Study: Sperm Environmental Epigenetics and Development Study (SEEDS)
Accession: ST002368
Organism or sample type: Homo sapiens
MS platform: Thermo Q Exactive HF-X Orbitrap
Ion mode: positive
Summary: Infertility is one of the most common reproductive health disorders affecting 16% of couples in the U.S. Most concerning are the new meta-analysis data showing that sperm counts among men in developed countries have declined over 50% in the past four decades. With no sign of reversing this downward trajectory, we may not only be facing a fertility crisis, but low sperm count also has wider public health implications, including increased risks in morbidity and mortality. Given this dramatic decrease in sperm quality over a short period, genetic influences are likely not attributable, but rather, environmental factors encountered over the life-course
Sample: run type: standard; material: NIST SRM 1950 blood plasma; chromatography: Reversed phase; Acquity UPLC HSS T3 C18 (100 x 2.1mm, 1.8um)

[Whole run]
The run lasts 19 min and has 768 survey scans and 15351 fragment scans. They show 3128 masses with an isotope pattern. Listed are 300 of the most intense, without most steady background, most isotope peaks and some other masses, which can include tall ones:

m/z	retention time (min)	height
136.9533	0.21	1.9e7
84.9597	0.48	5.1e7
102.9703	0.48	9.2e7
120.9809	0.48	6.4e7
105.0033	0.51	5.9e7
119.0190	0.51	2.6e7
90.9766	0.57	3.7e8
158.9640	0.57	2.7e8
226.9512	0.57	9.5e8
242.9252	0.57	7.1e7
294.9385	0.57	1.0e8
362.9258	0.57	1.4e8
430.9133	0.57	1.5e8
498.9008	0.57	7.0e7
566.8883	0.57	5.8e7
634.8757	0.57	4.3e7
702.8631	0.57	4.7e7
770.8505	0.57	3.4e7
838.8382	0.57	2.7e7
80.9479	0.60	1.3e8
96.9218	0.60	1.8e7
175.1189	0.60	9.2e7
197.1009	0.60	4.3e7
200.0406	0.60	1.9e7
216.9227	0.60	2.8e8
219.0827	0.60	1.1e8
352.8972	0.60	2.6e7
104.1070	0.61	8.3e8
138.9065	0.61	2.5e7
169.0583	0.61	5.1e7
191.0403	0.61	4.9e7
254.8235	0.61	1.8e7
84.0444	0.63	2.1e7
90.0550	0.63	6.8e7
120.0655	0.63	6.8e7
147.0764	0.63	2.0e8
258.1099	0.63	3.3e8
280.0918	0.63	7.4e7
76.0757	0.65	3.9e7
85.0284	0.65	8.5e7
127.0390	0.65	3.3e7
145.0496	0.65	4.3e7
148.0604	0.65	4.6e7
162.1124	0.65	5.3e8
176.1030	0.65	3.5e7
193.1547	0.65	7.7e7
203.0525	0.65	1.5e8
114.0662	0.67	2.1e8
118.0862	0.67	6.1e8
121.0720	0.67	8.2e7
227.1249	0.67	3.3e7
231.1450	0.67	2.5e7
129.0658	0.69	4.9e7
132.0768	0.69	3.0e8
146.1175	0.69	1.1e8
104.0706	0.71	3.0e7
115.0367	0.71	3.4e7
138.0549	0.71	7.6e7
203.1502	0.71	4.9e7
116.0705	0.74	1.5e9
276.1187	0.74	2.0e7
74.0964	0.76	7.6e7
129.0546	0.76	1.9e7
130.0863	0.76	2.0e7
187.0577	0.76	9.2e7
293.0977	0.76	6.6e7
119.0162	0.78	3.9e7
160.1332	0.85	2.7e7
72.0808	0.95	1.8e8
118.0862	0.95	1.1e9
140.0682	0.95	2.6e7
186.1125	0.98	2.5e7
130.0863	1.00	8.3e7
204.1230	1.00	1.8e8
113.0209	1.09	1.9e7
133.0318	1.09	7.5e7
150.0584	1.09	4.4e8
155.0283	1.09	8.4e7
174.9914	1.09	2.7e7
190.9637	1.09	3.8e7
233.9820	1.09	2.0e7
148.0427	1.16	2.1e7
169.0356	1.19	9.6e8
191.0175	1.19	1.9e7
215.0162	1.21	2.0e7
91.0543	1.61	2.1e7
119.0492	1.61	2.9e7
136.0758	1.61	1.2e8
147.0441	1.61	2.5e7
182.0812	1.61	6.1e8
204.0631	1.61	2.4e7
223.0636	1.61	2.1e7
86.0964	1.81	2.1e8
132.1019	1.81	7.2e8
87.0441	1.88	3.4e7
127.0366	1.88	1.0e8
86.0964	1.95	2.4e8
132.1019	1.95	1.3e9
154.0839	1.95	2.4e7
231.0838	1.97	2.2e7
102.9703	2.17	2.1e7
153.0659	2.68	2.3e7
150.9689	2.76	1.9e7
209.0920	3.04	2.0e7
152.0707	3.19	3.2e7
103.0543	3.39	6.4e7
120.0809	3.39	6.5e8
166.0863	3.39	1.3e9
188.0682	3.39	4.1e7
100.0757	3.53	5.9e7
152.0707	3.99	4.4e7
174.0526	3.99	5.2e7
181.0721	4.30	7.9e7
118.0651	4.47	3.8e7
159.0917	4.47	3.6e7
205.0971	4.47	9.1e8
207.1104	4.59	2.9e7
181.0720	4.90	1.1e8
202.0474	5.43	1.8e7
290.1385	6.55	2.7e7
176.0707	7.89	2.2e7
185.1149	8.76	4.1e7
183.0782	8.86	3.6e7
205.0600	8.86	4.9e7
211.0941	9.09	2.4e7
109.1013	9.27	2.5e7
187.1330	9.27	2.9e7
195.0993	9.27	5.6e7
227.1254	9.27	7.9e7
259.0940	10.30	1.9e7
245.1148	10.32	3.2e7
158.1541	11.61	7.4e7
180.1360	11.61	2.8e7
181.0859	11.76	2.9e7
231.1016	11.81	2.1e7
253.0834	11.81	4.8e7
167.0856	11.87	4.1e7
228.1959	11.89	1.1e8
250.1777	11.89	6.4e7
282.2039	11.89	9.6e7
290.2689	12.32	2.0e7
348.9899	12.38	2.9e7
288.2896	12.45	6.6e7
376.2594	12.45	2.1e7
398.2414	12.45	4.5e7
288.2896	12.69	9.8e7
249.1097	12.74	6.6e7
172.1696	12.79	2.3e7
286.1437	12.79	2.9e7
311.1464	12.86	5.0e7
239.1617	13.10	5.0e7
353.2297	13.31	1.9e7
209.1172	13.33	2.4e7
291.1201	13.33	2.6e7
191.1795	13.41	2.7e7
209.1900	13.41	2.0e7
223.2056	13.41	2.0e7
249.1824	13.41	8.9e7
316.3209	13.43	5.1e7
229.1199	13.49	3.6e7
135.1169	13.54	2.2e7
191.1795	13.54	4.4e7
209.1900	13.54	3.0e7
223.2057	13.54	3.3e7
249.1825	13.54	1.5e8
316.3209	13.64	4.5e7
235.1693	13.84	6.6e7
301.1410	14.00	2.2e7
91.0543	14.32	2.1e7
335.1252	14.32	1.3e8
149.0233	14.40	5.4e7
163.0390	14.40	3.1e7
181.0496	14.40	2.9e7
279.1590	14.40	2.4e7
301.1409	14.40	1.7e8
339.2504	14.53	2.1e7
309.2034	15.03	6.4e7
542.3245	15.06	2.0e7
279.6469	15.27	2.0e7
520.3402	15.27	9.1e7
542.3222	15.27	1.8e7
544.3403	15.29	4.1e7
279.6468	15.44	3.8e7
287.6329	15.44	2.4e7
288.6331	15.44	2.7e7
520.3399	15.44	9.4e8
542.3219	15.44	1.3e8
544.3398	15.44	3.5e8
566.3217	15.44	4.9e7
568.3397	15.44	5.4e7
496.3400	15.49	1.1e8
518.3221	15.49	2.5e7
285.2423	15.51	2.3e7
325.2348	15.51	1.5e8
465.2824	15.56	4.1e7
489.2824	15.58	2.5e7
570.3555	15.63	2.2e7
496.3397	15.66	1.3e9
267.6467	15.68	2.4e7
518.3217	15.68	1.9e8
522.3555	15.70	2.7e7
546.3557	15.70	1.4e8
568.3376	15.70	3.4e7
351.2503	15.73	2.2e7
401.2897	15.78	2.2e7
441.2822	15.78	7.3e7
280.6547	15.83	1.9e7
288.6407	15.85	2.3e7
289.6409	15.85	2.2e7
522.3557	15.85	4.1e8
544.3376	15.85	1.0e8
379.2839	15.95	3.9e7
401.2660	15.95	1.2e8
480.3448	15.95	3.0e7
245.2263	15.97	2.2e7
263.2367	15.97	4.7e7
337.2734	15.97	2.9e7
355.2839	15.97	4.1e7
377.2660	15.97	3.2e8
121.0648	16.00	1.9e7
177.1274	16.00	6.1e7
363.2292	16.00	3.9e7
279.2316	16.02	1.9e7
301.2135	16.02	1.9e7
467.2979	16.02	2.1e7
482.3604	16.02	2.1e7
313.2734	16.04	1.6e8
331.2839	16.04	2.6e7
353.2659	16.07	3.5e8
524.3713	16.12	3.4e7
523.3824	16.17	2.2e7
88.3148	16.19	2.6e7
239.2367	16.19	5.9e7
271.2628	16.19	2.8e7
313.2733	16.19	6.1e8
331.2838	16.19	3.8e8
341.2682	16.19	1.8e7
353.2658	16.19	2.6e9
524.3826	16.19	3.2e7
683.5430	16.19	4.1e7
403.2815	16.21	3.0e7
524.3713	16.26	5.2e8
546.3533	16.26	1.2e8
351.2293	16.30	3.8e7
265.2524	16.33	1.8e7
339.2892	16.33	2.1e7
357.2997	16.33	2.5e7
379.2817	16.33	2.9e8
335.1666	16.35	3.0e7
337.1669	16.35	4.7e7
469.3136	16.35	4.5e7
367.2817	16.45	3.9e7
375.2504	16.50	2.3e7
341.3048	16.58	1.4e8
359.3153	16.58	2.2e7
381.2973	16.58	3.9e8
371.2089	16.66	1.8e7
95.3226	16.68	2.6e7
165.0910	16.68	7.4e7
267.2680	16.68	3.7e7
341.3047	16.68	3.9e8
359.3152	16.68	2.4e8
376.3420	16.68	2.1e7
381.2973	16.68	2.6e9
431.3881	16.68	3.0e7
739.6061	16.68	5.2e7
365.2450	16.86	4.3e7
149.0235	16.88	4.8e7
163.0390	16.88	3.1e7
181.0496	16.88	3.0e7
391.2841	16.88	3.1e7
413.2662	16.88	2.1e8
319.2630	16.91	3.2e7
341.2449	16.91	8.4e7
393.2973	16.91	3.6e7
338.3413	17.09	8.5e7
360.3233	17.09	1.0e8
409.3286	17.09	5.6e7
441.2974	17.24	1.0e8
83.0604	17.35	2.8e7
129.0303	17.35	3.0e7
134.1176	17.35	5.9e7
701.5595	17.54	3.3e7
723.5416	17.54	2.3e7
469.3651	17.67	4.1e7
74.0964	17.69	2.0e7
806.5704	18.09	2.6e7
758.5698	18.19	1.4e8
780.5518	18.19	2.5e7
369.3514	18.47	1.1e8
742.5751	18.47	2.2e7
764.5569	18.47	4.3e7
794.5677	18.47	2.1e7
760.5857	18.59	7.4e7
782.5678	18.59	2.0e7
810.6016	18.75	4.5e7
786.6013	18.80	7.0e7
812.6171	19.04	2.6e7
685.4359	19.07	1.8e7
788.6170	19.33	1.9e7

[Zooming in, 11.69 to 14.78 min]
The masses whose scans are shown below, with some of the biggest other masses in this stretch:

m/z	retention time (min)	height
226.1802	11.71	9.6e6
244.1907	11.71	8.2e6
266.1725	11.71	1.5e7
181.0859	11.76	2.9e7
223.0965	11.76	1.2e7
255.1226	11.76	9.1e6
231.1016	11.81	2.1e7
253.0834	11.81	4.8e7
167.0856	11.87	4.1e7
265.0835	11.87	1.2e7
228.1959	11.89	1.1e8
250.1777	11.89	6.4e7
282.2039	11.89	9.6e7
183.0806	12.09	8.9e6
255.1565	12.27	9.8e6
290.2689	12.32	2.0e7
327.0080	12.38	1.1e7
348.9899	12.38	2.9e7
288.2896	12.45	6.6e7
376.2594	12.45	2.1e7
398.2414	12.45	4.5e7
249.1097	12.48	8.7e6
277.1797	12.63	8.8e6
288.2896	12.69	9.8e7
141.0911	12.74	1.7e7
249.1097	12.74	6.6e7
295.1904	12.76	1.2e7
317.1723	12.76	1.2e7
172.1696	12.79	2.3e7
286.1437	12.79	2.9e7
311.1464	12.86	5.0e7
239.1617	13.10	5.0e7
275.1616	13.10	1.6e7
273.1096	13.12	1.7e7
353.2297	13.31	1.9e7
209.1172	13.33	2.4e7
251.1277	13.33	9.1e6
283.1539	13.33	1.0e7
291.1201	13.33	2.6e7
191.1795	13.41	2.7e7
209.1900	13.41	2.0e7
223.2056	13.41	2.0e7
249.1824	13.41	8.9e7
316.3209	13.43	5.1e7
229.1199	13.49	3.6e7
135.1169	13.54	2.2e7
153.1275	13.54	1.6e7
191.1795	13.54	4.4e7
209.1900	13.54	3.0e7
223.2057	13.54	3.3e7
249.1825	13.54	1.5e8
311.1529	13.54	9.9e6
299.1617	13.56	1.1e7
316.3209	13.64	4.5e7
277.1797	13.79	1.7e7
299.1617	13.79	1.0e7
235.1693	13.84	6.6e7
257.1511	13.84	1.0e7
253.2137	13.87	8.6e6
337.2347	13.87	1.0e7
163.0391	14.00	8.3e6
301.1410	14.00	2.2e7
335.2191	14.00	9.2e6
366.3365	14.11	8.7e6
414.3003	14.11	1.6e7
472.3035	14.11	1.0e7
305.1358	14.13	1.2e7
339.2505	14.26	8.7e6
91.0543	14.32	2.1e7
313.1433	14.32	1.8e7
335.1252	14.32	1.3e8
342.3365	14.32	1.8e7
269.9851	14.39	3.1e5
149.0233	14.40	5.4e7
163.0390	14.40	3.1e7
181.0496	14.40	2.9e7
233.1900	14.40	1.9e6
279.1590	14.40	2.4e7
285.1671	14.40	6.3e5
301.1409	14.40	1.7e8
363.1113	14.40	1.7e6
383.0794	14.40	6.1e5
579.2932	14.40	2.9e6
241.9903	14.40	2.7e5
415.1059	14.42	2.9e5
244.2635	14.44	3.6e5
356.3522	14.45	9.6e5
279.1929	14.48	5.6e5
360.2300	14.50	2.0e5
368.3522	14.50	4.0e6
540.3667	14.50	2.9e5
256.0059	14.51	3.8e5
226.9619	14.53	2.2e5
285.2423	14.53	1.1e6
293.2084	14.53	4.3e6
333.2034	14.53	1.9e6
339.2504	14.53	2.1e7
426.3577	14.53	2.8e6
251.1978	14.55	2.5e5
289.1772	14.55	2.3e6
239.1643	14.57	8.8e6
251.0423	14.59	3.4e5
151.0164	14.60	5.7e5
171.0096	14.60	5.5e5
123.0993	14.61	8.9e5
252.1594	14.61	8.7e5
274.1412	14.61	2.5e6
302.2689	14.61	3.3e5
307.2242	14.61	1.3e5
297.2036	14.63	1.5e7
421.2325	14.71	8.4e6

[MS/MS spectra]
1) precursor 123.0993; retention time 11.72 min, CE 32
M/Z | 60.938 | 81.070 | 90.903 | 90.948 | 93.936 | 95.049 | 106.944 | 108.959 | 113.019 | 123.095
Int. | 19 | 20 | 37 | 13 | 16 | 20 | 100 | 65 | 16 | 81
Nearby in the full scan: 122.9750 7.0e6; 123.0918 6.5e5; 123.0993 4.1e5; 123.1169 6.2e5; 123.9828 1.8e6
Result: Formula: undetermined. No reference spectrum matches. The spectrum may be mixed.

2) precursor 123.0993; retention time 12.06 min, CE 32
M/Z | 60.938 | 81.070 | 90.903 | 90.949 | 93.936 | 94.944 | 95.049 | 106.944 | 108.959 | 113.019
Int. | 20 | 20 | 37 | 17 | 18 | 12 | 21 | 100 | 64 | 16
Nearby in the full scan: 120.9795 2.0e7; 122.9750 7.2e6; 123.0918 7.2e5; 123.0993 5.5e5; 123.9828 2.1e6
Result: Formula: undetermined. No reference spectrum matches. The spectrum may be mixed.

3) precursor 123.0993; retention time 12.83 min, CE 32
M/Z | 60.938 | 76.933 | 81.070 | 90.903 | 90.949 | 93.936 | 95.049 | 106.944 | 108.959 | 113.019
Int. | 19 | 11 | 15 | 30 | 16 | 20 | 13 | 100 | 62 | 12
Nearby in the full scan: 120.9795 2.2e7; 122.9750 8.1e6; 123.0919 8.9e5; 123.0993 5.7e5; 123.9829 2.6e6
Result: Formula: undetermined. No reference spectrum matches. The spectrum may be mixed.

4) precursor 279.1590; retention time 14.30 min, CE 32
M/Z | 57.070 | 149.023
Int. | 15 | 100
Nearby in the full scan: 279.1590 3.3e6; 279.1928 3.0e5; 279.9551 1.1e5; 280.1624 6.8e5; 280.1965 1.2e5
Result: Tentatively Dibutyl phthalate, CCCCOC(=O)c1ccccc1C(=O)OCCCC or a related isomer (C16H22O4, [M+H]+). Estimated probability 0.55. Likely class: Benzene and substituted derivatives.
Peak formulas, by exact mass: 57.070 C4H9+; 149.023 C8H5O3+

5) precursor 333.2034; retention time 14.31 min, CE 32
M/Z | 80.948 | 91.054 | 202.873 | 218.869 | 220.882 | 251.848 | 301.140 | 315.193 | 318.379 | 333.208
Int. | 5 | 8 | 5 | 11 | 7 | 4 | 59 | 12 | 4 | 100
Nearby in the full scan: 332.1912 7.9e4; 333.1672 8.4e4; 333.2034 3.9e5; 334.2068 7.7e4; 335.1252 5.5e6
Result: Precursor loses H2O to 315.193. Fragments with one fitting formula: 91.054 C7H7+. Formula: undetermined. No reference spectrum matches.

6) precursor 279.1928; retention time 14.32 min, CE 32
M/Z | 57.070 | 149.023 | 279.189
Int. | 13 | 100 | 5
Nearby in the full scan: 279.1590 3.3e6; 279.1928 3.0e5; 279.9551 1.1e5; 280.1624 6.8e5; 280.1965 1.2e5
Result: Best ion formula, uncertain: C15H28NaO3+. This ion alone may not settle the call. The spectrum may be mixed.

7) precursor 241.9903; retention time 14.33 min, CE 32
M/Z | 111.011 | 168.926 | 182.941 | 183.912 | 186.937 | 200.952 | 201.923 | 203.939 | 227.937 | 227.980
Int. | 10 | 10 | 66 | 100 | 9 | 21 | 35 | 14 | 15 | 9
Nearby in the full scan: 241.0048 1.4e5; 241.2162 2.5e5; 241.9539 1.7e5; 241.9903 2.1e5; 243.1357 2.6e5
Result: Likely inorganic or metal-containing ion. Estimated probability 0.80.

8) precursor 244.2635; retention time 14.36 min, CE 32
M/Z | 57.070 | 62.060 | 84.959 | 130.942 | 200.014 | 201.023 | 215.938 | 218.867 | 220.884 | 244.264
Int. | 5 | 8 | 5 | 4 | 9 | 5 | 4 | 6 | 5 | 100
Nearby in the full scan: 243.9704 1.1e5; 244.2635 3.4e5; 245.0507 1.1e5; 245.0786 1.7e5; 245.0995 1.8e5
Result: C15H34NO+; most likely C15H33NO as [M+H]+. No structure assigned.

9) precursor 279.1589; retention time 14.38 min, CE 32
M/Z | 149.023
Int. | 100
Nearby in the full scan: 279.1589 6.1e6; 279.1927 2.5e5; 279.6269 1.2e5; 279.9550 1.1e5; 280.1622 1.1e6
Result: Tentatively Dibutyl phthalate, CCCCOC(=O)c1ccccc1C(=O)OCCCC or a related isomer (C16H22O4, [M+H]+). Estimated probability 0.52. Likely class: Benzene and substituted derivatives.
Peak formulas, by exact mass: 149.023 C8H5O3+
Ranked candidates for C16H22O4 [M+H]+: Dibutyl phthalate, CCCCOC(=O)c1ccccc1C(=O)OCCCC 0.47; Diisobutyl phthalate, CC(C)COC(=O)c1ccccc1C(=O)OCC(C)C 0.11; Octyl hydrogen phthalate, CCCCCCCCOC(=O)c1ccccc1C(=O)O 0.07; Butyl isobutyl phthalate, CCCCOC(=O)c1ccccc1C(=O)OCC(C)C 0.04; something else 0.31

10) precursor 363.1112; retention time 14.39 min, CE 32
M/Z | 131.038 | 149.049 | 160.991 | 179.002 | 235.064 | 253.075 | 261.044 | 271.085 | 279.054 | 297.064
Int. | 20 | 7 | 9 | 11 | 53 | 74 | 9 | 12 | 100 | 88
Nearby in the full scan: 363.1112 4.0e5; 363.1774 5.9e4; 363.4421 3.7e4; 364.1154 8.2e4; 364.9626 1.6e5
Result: Likely metal adduct ion. Estimated probability 0.61.

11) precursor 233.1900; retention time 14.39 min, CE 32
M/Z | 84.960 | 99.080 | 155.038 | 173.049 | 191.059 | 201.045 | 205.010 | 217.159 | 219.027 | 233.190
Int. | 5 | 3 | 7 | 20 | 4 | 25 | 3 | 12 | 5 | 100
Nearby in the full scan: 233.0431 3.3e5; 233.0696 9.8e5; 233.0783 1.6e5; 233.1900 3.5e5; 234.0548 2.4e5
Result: Best ion formula, uncertain: C16H25O+. The call may need more than this one scan. The spectrum may be mixed.

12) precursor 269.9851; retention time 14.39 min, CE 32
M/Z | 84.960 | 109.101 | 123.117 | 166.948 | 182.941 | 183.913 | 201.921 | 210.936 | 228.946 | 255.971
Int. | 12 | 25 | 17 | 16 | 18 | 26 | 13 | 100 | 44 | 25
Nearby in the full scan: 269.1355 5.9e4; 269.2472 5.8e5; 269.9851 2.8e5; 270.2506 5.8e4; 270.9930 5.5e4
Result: Reads as iron adduct ion (FeC6H14O6S+). Estimated probability 0.77. The spectrum may be mixed.

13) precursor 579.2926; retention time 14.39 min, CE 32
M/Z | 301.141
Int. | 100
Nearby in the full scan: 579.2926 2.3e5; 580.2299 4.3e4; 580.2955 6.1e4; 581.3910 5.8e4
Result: Appears at about the same time as scan 4, and the two masses fit one molecule, C16H22O4, as [M+H]+ there and [2M+Na]+ here. That would make the ion C32H44NaO8+.
Peak formulas, by exact mass: 301.141 C16H22NaO4+

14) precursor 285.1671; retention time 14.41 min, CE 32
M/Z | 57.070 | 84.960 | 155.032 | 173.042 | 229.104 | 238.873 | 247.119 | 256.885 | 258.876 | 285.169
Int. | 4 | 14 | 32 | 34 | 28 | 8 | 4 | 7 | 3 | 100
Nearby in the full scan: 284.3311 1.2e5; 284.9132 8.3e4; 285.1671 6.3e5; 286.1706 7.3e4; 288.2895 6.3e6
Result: Precursor loses C4H8 to 229.104. Fragments with one fitting formula: 57.070 C4H9+. Formula: undetermined. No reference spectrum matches.

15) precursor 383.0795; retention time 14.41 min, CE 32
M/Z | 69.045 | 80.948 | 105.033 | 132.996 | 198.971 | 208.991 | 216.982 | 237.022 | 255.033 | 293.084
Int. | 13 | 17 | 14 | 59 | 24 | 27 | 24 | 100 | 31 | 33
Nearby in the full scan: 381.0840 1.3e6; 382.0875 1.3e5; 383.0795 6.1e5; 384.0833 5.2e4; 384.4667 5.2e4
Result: Precursor loses C6H10O4 to 237.022. Fragments with one fitting formula: 69.045 C3H5N2+. Formula: undetermined. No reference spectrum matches.

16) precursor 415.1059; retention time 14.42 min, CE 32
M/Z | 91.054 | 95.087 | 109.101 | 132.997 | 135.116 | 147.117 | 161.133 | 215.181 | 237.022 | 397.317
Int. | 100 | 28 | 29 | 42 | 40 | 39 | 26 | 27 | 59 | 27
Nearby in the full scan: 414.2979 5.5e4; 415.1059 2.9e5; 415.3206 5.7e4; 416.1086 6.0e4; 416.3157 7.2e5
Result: Fragments with one fitting formula: 161.133 C12H17+, 147.117 C11H15+, 135.116 C10H15+, 91.054 C7H7+. Commonly read as 91.054 (benzyl or tropylium), though other structures fit. Formula: undetermined. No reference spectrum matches.

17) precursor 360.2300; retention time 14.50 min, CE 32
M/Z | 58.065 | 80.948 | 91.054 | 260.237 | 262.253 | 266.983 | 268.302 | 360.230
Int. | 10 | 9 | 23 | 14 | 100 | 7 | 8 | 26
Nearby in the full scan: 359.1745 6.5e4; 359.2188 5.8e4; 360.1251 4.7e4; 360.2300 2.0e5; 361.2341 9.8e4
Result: Precursor loses H3PO4 to 262.253. Fragments with one fitting formula: 91.054 C7H7+, 58.065 C3H8N+. Commonly read as 91.054 (benzyl or tropylium), though other structures fit. Formula: undetermined. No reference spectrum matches.

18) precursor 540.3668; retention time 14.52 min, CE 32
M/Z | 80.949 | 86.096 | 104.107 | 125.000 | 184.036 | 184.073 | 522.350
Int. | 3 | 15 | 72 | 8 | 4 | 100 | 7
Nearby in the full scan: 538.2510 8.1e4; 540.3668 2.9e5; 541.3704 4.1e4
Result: C26H55NO8P+; most likely C26H54NO8P as [M+H]+. No structure assigned. Estimated probability 0.93.
Peak formulas, by exact mass: 86.096 C5H12N+; 104.107 C5H14NO+; 125.000 C2H6O4P+; 184.036 C4H11NO5P+; 184.073 C5H15NO4P+

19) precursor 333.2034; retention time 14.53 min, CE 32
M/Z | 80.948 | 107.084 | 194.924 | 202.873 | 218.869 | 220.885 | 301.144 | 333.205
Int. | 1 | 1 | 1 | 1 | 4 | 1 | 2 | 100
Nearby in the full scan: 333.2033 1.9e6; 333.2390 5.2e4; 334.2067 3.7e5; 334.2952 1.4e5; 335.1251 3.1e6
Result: Best ion formula, uncertain: C18H30NaO4+. This ion alone may not settle the call.

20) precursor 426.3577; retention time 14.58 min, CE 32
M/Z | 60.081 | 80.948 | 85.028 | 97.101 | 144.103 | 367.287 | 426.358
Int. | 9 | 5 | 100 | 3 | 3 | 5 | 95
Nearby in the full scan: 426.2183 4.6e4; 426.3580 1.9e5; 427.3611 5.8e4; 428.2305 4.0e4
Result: acylcarnitine; CAR 18:1; C25H47NO4; [M+H]+. Double-bond position and branching are not determined.
Peak formulas, by exact mass: 60.081 C3H10N+; 85.028 C4H5O2+; 426.358 C25H48NO4+ precursor

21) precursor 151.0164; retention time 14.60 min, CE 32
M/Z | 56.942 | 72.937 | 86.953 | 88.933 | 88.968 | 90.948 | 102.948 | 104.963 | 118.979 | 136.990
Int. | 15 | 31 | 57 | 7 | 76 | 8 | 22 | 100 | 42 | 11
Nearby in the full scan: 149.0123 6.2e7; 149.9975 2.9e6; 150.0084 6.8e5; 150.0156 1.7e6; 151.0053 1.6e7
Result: Likely inorganic or metal-containing ion. Estimated probability 0.80. The spectrum may be mixed.

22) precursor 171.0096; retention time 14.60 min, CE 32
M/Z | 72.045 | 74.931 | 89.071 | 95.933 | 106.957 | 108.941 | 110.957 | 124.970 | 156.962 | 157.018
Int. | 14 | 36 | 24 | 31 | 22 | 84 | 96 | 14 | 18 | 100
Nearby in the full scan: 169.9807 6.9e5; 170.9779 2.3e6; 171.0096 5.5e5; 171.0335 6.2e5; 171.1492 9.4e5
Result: Likely inorganic or metal-containing ion. Estimated probability 0.80. The spectrum may be mixed.

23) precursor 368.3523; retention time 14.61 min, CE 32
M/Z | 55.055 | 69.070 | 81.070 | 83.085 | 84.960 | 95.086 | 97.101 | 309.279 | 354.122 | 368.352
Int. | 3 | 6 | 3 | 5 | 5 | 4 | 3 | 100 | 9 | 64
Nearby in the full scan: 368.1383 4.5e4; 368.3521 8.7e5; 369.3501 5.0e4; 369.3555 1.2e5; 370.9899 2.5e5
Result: C23H46NO2+; most likely C23H46NO2 as [M]+. No structure assigned. Estimated probability 0.92.
Peak formulas, by exact mass: 69.070 C5H9+; 83.085 C6H11+; 309.279 C20H37O2+ (C3H9N lost); 368.352 C23H46NO2+ precursor

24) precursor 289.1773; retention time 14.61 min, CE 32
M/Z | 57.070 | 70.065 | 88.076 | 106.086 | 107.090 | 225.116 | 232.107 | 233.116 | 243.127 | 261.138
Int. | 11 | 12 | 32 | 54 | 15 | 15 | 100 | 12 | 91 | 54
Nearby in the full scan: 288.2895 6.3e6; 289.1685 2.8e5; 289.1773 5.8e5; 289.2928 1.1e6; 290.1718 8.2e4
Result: Fragments with one fitting formula: 106.086 C4H12NO2+, 88.076 C4H10NO+, 70.065 C4H8N+, 57.070 C4H9+. Formula: undetermined. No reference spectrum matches. The spectrum may be mixed.

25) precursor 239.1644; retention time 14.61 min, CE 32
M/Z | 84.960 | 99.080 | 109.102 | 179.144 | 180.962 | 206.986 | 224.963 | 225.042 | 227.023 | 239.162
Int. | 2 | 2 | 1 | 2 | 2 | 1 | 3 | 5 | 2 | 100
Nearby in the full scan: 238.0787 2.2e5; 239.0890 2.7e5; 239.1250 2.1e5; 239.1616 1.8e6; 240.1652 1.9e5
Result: Precursor loses C2H4O2 to 179.144. Fragments with one fitting formula: 99.080 C6H11O+. Formula: undetermined. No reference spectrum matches.

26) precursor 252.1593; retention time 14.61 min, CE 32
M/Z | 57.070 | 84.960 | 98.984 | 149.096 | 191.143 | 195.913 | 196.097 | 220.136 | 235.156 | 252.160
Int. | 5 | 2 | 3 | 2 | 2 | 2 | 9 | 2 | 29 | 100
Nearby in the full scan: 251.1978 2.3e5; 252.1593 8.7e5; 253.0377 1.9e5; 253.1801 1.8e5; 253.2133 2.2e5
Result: Level 2: 2,6-Di-tert-butyl-4-nitrophenol | C14H21NO3 | [M+H]+ | c1([N+](=O)[O-])cc(C(C)(C)C)c(O)c(C(C)(C)C)c1.
Peak formulas, by exact mass: 57.070 C4H9+ (*C(C)(C)C); 149.096 C10H13O+; 191.143 C13H19O+ (CH3NO2 lost); 196.097 C10H14NO3+ (*c1cc([N+](=O)[O-])cc(C(C)(C)C)c1O); 235.156 C14H21NO2+•; 252.160 C14H22NO3+ precursor

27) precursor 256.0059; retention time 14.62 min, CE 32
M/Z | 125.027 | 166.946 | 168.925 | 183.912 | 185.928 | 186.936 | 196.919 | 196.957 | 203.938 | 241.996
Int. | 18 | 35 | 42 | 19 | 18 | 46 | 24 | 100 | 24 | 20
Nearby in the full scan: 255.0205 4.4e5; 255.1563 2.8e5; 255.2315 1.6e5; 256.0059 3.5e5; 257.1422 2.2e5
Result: Likely inorganic or metal-containing ion. Estimated probability 0.80.

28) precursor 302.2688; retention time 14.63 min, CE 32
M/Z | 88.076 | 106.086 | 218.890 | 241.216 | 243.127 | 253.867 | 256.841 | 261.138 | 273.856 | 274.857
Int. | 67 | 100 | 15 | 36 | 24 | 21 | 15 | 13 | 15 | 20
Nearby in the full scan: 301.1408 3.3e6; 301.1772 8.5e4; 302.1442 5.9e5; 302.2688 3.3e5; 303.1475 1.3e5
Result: C17H36NO3+; most likely C17H35NO3 as [M+H]+. No structure assigned. Estimated probability 0.85. Likely class: Fatty Acyls. The spectrum may be mixed.
Peak formulas, by exact mass: 88.076 C4H10NO+; 106.086 C4H12NO2+; 241.216 C15H29O2+ (C2H7NO lost)
Ranked candidates for C17H35NO3 [M+H]+: N,N-bis(2-hydroxyethyl)tridecanamide, CCCCCCCCCCCCC(=O)N(CCO)CCO 0.27; something else 0.73

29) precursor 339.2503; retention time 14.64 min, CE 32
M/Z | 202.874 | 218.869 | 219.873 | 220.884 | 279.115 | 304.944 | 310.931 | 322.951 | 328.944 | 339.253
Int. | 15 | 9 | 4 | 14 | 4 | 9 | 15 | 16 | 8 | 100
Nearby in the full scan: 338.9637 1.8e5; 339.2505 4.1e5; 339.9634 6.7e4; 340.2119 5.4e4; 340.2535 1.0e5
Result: Best ion formula, uncertain: C24H33O+. What was isolated is the M+2 isotope of that ion.

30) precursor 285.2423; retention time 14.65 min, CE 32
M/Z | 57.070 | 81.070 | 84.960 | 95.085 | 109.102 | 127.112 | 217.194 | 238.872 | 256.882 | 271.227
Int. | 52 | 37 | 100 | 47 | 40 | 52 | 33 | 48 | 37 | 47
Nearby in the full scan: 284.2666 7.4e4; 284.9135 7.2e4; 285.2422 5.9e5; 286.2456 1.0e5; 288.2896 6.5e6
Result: Best ion formula, uncertain: C17H33O3+. Estimated probability 0.50.
Peak formulas, by exact mass: 57.070 C4H9+; 81.070 C6H9+; 95.085 C7H11+; 109.102 C8H13+; 127.112 C8H15O+; 271.227 C16H31O3+ (CH2 lost)

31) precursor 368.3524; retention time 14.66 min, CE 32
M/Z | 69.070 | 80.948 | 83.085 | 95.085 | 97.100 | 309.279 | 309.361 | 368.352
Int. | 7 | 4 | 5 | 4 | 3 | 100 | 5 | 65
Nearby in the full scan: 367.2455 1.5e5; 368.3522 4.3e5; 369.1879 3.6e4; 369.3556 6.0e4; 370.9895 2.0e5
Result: A weak lead: FA 18:1 ester of choline, C23H46NO2, [M]+. Estimated probability 0.63.
Peak formulas, by exact mass: 69.070 C5H9+; 83.085 C6H11+; 309.279 C20H37O2+ (C3H9N lost); 368.352 C23H46NO2+ precursor

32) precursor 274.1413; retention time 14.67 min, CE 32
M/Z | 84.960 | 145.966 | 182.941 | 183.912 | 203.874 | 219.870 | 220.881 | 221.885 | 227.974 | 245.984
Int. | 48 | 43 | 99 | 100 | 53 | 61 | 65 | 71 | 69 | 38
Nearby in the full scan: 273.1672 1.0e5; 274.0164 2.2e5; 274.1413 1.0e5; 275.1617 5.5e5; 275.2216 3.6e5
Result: Appears at about the same time as scan 26, and together they fit one molecule, C14H21NO3, as [M+H]+ there and [M+Na]+ here. The ion is then C14H21NNaO3+.

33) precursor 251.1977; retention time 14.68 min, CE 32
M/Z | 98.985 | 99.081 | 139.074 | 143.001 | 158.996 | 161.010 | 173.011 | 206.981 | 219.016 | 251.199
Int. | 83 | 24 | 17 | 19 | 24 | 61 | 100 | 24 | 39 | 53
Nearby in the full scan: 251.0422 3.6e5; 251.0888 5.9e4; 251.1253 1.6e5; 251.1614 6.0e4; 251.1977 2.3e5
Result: Fragments with one fitting formula: 99.081 C6H11O+. Formula: undetermined. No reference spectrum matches. The spectrum may be mixed.

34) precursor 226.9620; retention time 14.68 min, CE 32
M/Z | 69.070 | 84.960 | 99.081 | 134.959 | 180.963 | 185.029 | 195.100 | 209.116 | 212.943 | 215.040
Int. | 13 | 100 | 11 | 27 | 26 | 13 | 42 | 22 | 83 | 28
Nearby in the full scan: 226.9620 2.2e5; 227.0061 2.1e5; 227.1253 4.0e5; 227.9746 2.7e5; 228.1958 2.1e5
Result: Formula: undetermined. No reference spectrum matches. The spectrum may be mixed.

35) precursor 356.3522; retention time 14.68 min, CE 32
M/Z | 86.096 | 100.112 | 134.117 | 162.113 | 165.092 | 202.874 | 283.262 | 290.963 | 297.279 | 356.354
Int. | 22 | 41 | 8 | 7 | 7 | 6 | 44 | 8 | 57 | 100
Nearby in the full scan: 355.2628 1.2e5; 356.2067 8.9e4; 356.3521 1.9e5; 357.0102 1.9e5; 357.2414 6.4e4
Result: Ion formula C22H46NO2+; adduct and structure open. Estimated probability 0.96.
Peak formulas, by exact mass: 86.096 C5H12N+; 100.112 C6H14N+; 134.117 C6H16NO2+; 297.279 C19H37O2+ (C3H9N lost); 356.354 C22H46NO2+ precursor
Ranked candidates for C22H45NO2 [M+H]+: 2-(diethylamino)ethyl hexadecanoate, CCCCCCCCCCCCCCCC(=O)OCCN(CC)CC 0.17; something else 0.83

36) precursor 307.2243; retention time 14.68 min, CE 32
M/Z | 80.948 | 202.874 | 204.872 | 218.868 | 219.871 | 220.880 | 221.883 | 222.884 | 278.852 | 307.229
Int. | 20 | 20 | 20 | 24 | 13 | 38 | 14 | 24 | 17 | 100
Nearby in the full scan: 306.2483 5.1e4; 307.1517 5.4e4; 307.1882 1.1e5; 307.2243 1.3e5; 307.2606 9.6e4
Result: Formula: undetermined. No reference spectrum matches. The spectrum may be mixed.

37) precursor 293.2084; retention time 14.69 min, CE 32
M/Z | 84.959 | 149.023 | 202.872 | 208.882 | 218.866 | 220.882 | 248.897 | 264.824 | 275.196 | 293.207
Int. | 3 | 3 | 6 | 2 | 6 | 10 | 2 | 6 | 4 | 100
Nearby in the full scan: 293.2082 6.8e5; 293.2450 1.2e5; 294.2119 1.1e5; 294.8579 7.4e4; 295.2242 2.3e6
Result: Likely inorganic or metal-containing ion. Estimated probability 0.80.

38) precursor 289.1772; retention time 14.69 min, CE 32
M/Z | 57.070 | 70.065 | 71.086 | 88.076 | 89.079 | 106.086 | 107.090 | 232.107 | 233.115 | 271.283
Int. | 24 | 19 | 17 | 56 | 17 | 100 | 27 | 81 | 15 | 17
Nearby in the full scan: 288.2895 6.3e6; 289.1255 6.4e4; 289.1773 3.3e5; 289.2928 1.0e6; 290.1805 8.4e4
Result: Fragments with one fitting formula: 106.086 C4H12NO2+, 88.076 C4H10NO+, 71.086 C5H11+, 70.065 C4H8N+, 57.070 C4H9+. Commonly read as 70.065 (proline immonium), though other structures fit. Formula: undetermined. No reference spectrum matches. The spectrum may be mixed.

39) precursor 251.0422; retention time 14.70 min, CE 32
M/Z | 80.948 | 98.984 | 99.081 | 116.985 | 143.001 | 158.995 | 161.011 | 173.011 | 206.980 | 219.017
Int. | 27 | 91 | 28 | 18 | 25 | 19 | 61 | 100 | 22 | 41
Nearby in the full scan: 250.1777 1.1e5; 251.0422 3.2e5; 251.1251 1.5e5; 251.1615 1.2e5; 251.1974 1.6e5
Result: Likely metal adduct ion. Estimated probability 0.53. The spectrum may be mixed.

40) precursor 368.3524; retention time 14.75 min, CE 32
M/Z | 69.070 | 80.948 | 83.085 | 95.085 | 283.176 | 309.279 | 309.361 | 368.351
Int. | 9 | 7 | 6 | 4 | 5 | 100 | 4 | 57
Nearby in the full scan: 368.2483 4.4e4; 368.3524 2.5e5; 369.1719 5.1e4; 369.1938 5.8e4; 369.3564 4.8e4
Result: C23H46NO2+; most likely C23H46NO2 as [M]+. No structure assigned. Estimated probability 0.93. Likely class: Organonitrogen compounds.
Peak formulas, by exact mass: 69.070 C5H9+; 83.085 C6H11+; 95.085 C7H11+; 309.279 C20H37O2+ (C3H9N lost); 368.351 C23H46NO2+ precursor

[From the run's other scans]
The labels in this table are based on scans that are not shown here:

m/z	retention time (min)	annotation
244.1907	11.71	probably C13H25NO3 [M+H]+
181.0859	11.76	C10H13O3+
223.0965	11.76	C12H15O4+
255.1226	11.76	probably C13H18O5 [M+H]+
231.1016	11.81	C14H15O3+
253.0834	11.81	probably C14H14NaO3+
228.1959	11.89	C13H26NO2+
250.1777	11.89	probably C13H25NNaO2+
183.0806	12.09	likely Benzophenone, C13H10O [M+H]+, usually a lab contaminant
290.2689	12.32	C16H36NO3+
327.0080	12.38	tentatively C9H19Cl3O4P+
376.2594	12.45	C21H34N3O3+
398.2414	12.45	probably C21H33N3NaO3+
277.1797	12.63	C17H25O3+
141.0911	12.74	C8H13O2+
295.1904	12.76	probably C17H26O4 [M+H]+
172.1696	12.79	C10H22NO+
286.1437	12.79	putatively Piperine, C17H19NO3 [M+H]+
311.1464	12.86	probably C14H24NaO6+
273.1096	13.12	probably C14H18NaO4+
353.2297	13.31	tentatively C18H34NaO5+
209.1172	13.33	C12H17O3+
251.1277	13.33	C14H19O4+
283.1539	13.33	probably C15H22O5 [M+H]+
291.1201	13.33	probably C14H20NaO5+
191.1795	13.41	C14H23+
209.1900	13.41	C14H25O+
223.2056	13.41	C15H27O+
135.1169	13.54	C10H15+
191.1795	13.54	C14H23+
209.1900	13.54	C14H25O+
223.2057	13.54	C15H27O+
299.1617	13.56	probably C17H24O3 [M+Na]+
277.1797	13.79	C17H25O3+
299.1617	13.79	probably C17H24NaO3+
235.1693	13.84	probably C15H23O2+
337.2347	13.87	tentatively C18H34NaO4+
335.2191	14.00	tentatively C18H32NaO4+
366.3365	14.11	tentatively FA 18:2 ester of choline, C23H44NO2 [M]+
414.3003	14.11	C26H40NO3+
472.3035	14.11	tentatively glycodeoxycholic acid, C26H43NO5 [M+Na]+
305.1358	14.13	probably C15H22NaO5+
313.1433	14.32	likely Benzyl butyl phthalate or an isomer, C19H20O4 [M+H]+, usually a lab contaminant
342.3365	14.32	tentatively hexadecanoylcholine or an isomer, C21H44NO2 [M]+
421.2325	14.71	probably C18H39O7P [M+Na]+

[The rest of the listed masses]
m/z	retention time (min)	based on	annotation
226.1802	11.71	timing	probably [M+H-H2O]+ of the molecule that gives 244.1907 (C13H25NO3)
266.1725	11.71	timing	probably [M+Na]+ of the molecule that gives 244.1907 (C13H25NO3)
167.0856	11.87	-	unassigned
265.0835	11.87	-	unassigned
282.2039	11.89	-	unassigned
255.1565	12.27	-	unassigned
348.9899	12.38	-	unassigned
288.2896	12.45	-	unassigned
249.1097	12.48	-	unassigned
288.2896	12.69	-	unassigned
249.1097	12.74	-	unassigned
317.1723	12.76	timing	probably [M+Na]+ of the molecule that gives 295.1904 (C17H26O4)
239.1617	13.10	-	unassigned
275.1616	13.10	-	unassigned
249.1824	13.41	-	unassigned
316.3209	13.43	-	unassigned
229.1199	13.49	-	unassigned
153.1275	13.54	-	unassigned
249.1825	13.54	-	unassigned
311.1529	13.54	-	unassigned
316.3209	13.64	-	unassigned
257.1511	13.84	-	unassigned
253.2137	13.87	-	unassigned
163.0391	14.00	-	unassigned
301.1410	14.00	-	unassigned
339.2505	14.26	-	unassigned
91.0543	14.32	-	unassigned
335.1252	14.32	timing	probably [M+Na]+ of the molecule that gives 313.1433 (likely Benzyl butyl phthalate or an isomer), usually a lab contaminant
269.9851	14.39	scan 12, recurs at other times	probably an iron adduct ion (perhaps background, or a peak's tail)
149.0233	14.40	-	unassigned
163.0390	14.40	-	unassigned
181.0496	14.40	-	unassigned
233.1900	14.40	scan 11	tentatively C16H25O+ (the spectrum may be mixed)
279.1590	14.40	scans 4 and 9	tentatively Dibutyl phthalate or an isomer, C16H22O4 [M+H]+, usually a lab contaminant
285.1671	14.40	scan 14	unassigned
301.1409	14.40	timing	probably [M+Na]+ of the molecule that gives 279.1590 (tentatively Dibutyl phthalate or an isomer), usually a lab contaminant
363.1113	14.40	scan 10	probably a metal adduct ion
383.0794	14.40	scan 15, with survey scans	probably an isotope peak of 381.0840
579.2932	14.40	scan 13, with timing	probably [2M+Na]+ of the molecule that gives 279.1590 (tentatively Dibutyl phthalate or an isomer), usually a lab contaminant
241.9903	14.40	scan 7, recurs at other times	probably an inorganic or metal-containing ion (perhaps background, or a peak's tail)
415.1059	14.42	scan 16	unassigned
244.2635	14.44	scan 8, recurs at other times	probably C15H33NO [M+H]+ (perhaps background, or a peak's tail)
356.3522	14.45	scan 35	C22H46NO2+
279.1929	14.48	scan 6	tentatively C15H28NaO3+ (the spectrum may be mixed)
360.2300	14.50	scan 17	unassigned
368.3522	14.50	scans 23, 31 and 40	tentatively FA 18:1 ester of choline, C23H46NO2 [M]+
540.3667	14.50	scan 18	probably C26H54NO8P [M+H]+
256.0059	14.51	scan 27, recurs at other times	probably an inorganic or metal-containing ion (perhaps background, or a peak's tail)
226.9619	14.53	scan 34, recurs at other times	unassigned (perhaps background, or a peak's tail)
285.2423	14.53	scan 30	tentatively C17H33O3+
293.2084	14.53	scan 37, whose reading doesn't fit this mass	unassigned
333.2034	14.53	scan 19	tentatively C18H30NaO4+
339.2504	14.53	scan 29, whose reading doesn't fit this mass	unassigned
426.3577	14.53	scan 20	CAR 18:1, C25H47NO4 [M+H]+
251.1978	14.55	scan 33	unassigned
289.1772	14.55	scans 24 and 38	unassigned
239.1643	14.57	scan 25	unassigned
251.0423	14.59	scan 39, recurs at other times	probably a metal adduct ion (perhaps background, or a peak's tail)
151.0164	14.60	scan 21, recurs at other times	probably an inorganic or metal-containing ion (perhaps background, or a peak's tail)
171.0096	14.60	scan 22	probably an inorganic or metal-containing ion
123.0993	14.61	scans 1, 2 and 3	unassigned
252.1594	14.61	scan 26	putatively 2,6-Di-tert-butyl-4-nitrophenol, C14H21NO3 [M+H]+, usually a lab contaminant
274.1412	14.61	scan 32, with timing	probably [M+Na]+ of the molecule that gives 252.1594 (putatively 2,6-Di-tert-butyl-4-nitrophenol), usually a lab contaminant
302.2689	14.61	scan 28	probably C17H35NO3 [M+H]+ (the spectrum may be mixed)
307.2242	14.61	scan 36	unassigned
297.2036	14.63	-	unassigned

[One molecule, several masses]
- At 11.71 min, 3 masses probably come from one molecule, C13H25NO3: 244.1907 [M+H]+, 266.1725 [M+Na]+ and 226.1802 [M+H-H2O]+.
- At 12.76 min, 2 masses probably come from one molecule, C17H26O4: 295.1904 [M+H]+ and 317.1723 [M+Na]+.
- At 14.32 min, 2 masses probably come from one molecule, likely Benzyl butyl phthalate or an isomer (C19H20O4), usually a lab contaminant: 313.1433 [M+H]+ and 335.1252 [M+Na]+.
- At 14.40 min, 3 masses probably come from one molecule, tentatively Dibutyl phthalate or an isomer (C16H22O4), usually a lab contaminant: 279.1590 [M+H]+, 301.1409 [M+Na]+ and 579.2932 [2M+Na]+.
- At 14.61 min, 2 masses probably come from one molecule, putatively 2,6-Di-tert-butyl-4-nitrophenol (C14H21NO3), usually a lab contaminant: 252.1594 [M+H]+ and 274.1412 [M+Na]+.